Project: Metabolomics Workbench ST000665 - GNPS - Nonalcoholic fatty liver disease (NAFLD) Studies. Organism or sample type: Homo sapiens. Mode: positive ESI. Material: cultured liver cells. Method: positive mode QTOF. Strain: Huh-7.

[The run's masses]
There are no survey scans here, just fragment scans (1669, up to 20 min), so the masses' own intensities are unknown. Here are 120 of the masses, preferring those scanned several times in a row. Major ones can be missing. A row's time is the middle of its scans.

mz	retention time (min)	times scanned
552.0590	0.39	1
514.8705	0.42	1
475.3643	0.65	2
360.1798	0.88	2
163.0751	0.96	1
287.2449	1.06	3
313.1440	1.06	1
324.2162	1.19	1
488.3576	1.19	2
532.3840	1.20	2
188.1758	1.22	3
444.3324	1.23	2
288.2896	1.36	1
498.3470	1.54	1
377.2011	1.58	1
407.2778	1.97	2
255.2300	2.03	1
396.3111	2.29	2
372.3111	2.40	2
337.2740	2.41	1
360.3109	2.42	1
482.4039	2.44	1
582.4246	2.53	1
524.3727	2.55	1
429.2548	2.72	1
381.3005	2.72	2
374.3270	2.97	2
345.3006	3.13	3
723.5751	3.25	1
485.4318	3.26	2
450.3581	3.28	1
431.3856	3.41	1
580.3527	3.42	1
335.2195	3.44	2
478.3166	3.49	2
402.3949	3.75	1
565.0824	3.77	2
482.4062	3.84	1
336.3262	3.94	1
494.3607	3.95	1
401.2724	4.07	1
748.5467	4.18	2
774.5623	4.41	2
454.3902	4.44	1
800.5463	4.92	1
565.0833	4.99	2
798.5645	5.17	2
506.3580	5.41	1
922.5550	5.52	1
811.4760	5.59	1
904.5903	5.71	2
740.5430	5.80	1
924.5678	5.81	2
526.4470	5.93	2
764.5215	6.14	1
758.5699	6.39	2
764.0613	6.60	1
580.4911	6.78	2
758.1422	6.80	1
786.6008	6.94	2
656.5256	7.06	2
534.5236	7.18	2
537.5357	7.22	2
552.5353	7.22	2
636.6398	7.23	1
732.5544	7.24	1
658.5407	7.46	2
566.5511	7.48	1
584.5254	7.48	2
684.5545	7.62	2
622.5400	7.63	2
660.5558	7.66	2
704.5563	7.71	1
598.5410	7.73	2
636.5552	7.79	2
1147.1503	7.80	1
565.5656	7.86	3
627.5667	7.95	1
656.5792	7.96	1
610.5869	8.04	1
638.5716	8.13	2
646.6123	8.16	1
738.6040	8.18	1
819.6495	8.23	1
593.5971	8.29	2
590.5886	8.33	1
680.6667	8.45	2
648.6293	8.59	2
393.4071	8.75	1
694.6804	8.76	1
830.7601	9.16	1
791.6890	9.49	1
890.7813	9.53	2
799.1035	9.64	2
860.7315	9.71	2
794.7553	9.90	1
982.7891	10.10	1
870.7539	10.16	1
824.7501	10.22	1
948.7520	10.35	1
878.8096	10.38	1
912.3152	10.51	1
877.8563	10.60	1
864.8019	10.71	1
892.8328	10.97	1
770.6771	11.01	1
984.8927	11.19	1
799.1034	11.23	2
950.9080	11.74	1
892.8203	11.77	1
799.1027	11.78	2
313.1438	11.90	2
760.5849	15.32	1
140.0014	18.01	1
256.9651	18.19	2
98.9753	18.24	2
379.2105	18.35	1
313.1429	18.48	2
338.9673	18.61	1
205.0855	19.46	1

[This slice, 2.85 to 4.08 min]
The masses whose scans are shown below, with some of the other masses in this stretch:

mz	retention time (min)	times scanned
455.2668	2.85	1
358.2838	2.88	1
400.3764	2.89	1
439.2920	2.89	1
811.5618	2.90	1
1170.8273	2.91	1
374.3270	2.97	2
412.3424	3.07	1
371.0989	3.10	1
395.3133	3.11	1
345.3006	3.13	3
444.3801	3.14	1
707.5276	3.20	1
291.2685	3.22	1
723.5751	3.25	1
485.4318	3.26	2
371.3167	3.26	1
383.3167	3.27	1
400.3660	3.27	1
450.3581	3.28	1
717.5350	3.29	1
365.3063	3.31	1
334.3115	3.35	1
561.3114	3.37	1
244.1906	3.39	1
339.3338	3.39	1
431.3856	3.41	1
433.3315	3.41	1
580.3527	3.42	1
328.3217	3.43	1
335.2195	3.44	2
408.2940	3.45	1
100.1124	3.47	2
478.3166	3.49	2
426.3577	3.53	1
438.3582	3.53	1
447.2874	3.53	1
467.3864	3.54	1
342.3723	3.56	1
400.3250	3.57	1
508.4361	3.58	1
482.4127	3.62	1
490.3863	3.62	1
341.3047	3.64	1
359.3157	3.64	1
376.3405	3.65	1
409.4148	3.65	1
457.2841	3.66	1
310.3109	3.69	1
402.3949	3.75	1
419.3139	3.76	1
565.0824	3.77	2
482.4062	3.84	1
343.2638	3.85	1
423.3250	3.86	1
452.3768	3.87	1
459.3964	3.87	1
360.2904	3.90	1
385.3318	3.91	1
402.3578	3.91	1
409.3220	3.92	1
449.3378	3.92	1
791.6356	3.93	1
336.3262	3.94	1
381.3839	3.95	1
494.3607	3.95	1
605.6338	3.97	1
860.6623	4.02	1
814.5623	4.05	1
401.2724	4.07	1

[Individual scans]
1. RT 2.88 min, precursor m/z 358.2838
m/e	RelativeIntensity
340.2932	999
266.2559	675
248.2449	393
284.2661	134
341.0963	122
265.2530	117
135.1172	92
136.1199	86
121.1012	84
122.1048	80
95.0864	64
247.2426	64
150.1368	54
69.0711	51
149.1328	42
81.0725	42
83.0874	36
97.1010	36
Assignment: Low-mass fragments fit 135.1172 C10H15+, 121.1012 C9H13+, 95.0864 C7H11+. No confident formula. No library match.

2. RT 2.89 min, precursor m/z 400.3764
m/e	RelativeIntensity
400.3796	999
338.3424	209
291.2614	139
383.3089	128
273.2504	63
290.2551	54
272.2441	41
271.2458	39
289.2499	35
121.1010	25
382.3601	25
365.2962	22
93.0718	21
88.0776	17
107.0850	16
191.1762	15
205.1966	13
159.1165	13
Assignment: Low-mass fragments fit 159.1165 C12H15+, 121.1010 C9H13+, 107.0850 C8H11+. No confident formula. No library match.

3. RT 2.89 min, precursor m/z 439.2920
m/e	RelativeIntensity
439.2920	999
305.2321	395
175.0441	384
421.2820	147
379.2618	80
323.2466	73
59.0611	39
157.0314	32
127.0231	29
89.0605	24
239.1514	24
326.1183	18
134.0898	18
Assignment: Neutral losses: H2O to 421.2820. Low-mass fragments fit 89.0605 C4H9O2+, 59.0611 C2H7N2+. No confident formula. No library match.

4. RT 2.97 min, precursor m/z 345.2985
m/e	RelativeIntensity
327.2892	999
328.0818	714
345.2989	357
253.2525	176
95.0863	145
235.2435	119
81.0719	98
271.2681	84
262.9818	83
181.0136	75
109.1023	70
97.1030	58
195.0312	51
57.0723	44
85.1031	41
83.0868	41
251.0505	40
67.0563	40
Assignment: Tentatively the lipid MG 17:0 (C20H40O4, [M+H]+). A better scan would help confirm this. Estimated probability 0.52.
Assigned peaks:
345.2989 C20H41O4+ (precursor)
327.2892 C20H39O3+ (H2O lost)
253.2525 C17H33O+ (C3H8O3 lost)
235.2435 C17H31+
109.1023 C8H13+
95.0863 C7H11+

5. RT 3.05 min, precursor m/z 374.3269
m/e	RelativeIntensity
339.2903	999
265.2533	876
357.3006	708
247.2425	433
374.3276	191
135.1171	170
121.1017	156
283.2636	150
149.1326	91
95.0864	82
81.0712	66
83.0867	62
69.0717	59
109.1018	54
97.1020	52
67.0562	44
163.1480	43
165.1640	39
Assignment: Lipid MG 18:1 (C21H40O4, [M+NH4]+); chains and positions are not fixed. Estimated probability 0.91.
Assigned peaks:
374.3276 C21H44NO4+ (precursor)
357.3006 C21H41O4+ (NH3 lost)
339.2903 C21H39O3+ (H2O + NH3 lost)
283.2636 C18H35O2+ (C3H9NO2 lost)
265.2533 C18H33O+
247.2425 C18H31+
163.1480 C12H19+
149.1326 C11H17+
135.1171 C10H15+
121.1017 C9H13+
109.1018 C8H13+
97.1020 C7H13+
95.0864 C7H11+

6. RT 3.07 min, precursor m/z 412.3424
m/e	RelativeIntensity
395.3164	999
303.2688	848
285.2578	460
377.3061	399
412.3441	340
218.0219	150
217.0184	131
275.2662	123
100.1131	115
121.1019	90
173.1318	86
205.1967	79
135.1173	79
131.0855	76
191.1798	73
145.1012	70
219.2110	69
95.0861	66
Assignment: Composition C24H46NO4+; not identified further. Estimated probability 1.00.
Assigned peaks:
412.3441 C24H46NO4+ (precursor)
395.3164 C24H43O4+ (NH3 lost)
377.3061 C24H41O3+ (H2O + NH3 lost)
303.2688 C21H35O+
285.2578 C21H33+
219.2110 C16H27+
191.1798 C14H23+
173.1318 C13H17+
145.1012 C11H13+
135.1173 C10H15+
131.0855 C10H11+
121.1019 C9H13+
95.0861 C7H11+

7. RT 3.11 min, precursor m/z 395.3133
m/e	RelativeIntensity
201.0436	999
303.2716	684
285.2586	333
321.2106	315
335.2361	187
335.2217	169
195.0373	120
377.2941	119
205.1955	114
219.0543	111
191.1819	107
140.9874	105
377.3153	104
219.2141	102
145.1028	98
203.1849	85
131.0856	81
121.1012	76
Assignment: Low-mass fragments fit 131.0856 C10H11+, 121.1012 C9H13+. No confident formula. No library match.

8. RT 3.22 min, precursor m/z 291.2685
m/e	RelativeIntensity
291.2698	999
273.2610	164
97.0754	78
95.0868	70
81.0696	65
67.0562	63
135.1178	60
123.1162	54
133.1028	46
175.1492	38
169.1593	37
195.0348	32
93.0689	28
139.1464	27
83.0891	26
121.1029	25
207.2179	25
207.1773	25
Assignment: Composition C20H35O+; not identified further.

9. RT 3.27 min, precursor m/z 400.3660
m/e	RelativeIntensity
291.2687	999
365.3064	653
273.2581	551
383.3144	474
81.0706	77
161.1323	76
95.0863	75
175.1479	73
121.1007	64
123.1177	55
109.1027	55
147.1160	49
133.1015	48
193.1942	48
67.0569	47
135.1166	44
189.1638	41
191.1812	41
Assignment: Low-mass fragments fit 161.1323 C12H17+, 123.1177 C9H15+, 121.1007 C9H13+, 95.0863 C7H11+, 81.0706 C6H9+. No confident formula. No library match.

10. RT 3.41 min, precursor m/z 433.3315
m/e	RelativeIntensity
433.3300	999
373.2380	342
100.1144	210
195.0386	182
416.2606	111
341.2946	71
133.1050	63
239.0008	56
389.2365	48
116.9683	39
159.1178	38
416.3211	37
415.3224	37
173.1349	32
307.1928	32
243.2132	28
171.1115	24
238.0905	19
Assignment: Best ion formula, uncertain: C27H45O4+. This spectrum alone may not be enough to confirm it.

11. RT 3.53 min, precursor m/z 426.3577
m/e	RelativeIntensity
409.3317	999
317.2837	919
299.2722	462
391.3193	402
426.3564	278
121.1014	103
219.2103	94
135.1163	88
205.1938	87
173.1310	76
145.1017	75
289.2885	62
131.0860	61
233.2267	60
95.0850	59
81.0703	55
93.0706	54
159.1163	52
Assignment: Composition C25H48NO4+; not identified further. Estimated probability 1.00. Likely class: Glycerolipids.
Assigned peaks:
426.3564 C25H48NO4+ (precursor)
409.3317 C25H45O4+ (NH3 lost)
391.3193 C25H43O3+ (H2O + NH3 lost)
317.2837 C22H37O+
299.2722 C22H35+
289.2885 C21H37+
233.2267 C17H29+
219.2103 C16H27+
159.1163 C12H15+
145.1017 C11H13+
135.1163 C10H15+
131.0860 C10H11+
121.1014 C9H13+
95.0850 C7H11+
93.0706 C7H9+
81.0703 C6H9+

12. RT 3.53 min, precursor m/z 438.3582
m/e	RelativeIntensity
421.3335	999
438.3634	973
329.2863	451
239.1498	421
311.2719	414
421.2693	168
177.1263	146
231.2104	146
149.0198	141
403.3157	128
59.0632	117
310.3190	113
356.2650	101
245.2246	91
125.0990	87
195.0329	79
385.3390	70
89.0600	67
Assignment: Neutral losses: NH3 to 421.3335. Low-mass fragments fit 89.0600 C4H9O2+. No confident formula. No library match.

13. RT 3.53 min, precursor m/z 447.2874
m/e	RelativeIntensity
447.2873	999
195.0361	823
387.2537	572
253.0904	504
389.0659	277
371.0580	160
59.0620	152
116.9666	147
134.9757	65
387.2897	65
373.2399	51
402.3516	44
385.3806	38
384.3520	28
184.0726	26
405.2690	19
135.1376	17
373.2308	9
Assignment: Composition C25H44KO4+; not identified further. This ion alone may not settle the call. Much of the strong signal is not assigned to this ion.

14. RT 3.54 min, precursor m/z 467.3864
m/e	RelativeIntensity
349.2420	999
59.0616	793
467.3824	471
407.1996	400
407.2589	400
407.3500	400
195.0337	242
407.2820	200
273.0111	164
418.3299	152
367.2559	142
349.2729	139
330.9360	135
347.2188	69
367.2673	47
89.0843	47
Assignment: Best ion formula, uncertain: C27H51N2O4+. This ion alone may not settle the call.

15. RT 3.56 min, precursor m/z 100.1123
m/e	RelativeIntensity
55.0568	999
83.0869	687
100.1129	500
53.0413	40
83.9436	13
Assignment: Composition C6H14N+; not identified further. May be an in-source fragment.

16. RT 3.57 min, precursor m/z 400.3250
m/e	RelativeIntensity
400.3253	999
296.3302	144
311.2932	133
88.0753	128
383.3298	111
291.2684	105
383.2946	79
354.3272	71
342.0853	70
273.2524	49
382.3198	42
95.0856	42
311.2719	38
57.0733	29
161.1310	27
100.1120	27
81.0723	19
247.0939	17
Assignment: Candidate ion formulas, none certain: C23H46NO2S+ 0.66. The first would be C23H45NO2S as [M+H]+. If C23H46NO2S+: fragments: 311.2932 C20H39O2+, 296.3302 C20H42N+, 291.2684 C20H35O+, 100.1120 C6H14N+, 95.0856 C7H11+, 88.0753 C4H10NO+. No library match.

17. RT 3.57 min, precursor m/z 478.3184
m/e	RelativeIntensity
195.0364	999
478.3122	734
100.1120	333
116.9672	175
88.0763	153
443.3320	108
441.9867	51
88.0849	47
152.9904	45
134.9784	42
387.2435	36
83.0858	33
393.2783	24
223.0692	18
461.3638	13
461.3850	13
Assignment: Low-mass fragments fit 100.1120 C6H14N+, 88.0763 C4H10NO+. No confident formula. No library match.

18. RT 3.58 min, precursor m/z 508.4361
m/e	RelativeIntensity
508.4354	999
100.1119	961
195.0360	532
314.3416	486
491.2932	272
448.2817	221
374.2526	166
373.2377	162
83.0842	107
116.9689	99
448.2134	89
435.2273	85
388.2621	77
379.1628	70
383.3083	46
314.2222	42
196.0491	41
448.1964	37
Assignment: Best ion formula, uncertain: C31H58NO4+.

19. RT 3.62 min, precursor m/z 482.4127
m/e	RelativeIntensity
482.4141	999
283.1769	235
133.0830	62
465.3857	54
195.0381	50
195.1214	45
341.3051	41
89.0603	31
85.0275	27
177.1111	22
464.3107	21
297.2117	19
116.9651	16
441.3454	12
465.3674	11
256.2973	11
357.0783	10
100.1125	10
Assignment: Neutral losses: NH3 to 465.3857. Low-mass fragments fit 89.0603 C4H9O2+. No confident formula. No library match.

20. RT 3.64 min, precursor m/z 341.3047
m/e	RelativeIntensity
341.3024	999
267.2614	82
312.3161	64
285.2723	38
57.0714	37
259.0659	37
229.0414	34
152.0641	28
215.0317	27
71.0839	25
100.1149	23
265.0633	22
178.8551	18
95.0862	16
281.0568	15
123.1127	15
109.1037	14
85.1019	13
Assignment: Low-mass fragments fit 95.0862 C7H11+, 85.1019 C6H13+. No confident formula. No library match.

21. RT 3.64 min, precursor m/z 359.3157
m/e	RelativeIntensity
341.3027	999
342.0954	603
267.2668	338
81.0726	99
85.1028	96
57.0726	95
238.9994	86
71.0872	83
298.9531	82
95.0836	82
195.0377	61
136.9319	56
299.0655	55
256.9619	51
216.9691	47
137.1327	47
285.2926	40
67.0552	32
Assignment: Composition C21H43O4+; not identified further. A better scan would help confirm this.

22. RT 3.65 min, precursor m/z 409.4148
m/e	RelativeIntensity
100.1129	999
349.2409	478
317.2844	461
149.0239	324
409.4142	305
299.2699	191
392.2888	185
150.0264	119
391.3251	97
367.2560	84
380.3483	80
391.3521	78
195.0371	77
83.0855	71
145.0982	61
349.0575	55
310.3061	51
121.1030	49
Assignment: Low-mass fragments fit 100.1129 C6H14N+, 83.0855 C6H11+. No confident formula. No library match.

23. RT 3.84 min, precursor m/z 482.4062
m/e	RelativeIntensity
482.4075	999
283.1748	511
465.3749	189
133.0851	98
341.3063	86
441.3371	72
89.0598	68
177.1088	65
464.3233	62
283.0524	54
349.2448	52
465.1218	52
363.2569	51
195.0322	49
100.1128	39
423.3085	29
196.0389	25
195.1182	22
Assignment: Low-mass fragments fit 100.1128 C6H14N+, 89.0598 C4H9O2+. No confident formula. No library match.

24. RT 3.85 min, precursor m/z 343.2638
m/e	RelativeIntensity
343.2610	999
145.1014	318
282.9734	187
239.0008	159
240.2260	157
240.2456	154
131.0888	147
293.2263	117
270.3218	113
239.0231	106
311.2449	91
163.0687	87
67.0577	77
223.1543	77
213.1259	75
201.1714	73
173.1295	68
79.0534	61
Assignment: Low-mass fragments fit 145.1014 C11H13+. No confident formula. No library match.

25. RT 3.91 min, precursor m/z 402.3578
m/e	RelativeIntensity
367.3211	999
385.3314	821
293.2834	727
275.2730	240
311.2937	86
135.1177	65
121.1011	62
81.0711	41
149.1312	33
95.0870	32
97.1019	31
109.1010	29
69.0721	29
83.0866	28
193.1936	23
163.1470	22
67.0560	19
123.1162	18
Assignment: Likely formula C23H44O4 ([M+NH4]+, ion C23H48NO4+). Estimated probability 0.92. Likely class: Glycerolipids.
Assigned peaks:
385.3314 C23H45O4+ (NH3 lost)
367.3211 C23H43O3+ (H2O + NH3 lost)
311.2937 C20H39O2+ (C3H9NO2 lost)
293.2834 C20H37O+
275.2730 C20H35+
135.1177 C10H15+
121.1011 C9H13+

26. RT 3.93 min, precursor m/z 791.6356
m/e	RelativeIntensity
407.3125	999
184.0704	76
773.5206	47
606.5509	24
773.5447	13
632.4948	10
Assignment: Comes out with scan 25, and the two masses fit one molecule, C23H44O4, as [M+NH4]+ there and [2M+Na]+ here. Tentatively the lipid MG 20:1 (C23H44O4, [2M+Na]+). This ion alone may not settle the call. Estimated probability 0.82.
Assigned peaks:
407.3125 C23H44NaO4+

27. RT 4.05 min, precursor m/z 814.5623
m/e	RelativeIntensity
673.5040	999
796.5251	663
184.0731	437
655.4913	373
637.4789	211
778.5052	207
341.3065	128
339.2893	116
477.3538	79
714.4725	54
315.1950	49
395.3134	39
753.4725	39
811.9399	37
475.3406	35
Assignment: Tentatively the lipid PC 36:4;O2 (C44H80NO10P, [M+H]+). Estimated probability 0.55.
Assigned peaks:
796.5251 C44H77O10P+•
714.4725 C38H69NO9P+
341.3065 C21H41O3+
339.2893 C21H39O3+
184.0731 C5H15NO4P+

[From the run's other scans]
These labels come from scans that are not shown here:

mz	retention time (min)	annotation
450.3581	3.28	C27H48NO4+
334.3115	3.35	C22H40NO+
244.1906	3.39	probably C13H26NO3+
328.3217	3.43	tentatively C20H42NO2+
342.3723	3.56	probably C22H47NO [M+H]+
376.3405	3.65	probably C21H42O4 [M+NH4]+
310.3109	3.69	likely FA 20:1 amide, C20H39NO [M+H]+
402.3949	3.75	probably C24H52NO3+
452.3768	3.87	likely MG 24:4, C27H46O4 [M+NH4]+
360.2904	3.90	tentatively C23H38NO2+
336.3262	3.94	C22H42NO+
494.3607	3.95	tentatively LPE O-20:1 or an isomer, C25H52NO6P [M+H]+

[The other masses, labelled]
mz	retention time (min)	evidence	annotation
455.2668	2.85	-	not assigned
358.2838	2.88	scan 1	not assigned
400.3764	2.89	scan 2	not assigned
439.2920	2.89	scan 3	not assigned
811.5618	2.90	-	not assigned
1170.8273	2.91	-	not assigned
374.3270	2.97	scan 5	MG 18:1, C21H40O4 [M+NH4]+
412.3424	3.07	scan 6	C24H46NO4+
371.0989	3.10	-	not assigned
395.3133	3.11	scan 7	not assigned
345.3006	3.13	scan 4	tentatively MG 17:0, C20H40O4 [M+H]+
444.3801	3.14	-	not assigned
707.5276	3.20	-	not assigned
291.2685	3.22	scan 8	probably C20H35O+
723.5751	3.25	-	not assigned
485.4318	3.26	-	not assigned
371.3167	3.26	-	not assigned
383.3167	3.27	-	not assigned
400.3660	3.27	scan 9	not assigned
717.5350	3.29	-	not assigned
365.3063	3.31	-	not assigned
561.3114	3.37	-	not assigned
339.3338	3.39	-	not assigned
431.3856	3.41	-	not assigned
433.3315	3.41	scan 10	tentatively C27H45O4+
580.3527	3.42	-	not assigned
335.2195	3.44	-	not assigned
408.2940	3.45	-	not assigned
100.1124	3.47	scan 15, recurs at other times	probably C6H14N+ (perhaps background, or a peak's tail)
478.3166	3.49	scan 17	not assigned
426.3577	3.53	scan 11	C25H48NO4+
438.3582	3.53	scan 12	not assigned
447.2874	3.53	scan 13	probably C25H44KO4+ (the spectrum may be mixed)
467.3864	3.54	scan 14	tentatively C27H51N2O4+
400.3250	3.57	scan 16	not assigned
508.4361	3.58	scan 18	tentatively C31H58NO4+
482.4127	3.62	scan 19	not assigned
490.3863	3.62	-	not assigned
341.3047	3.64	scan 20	not assigned
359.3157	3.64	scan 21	probably C21H43O4+
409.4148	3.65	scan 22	not assigned
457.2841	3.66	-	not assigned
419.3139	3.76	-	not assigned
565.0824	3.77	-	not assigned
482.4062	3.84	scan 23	not assigned
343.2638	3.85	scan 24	not assigned
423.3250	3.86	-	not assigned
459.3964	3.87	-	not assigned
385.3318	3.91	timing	probably [M+H]+ of the molecule that gives 791.6356 (tentatively MG 20:1)
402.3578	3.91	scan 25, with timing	probably [M+NH4]+ of the molecule that gives 791.6356 (tentatively MG 20:1)
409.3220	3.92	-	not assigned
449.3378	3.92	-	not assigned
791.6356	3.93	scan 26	tentatively MG 20:1, C23H44O4 [2M+Na]+
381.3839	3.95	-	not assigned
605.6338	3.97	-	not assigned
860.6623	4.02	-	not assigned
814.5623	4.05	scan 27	tentatively PC 36:4;O2, C44H80NO10P [M+H]+
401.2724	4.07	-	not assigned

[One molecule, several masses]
- At 3.93 min, 3 masses probably come from one molecule, tentatively MG 20:1 (C23H44O4): 791.6356 [2M+Na]+, 385.3318 [M+H]+ and 402.3578 [M+NH4]+.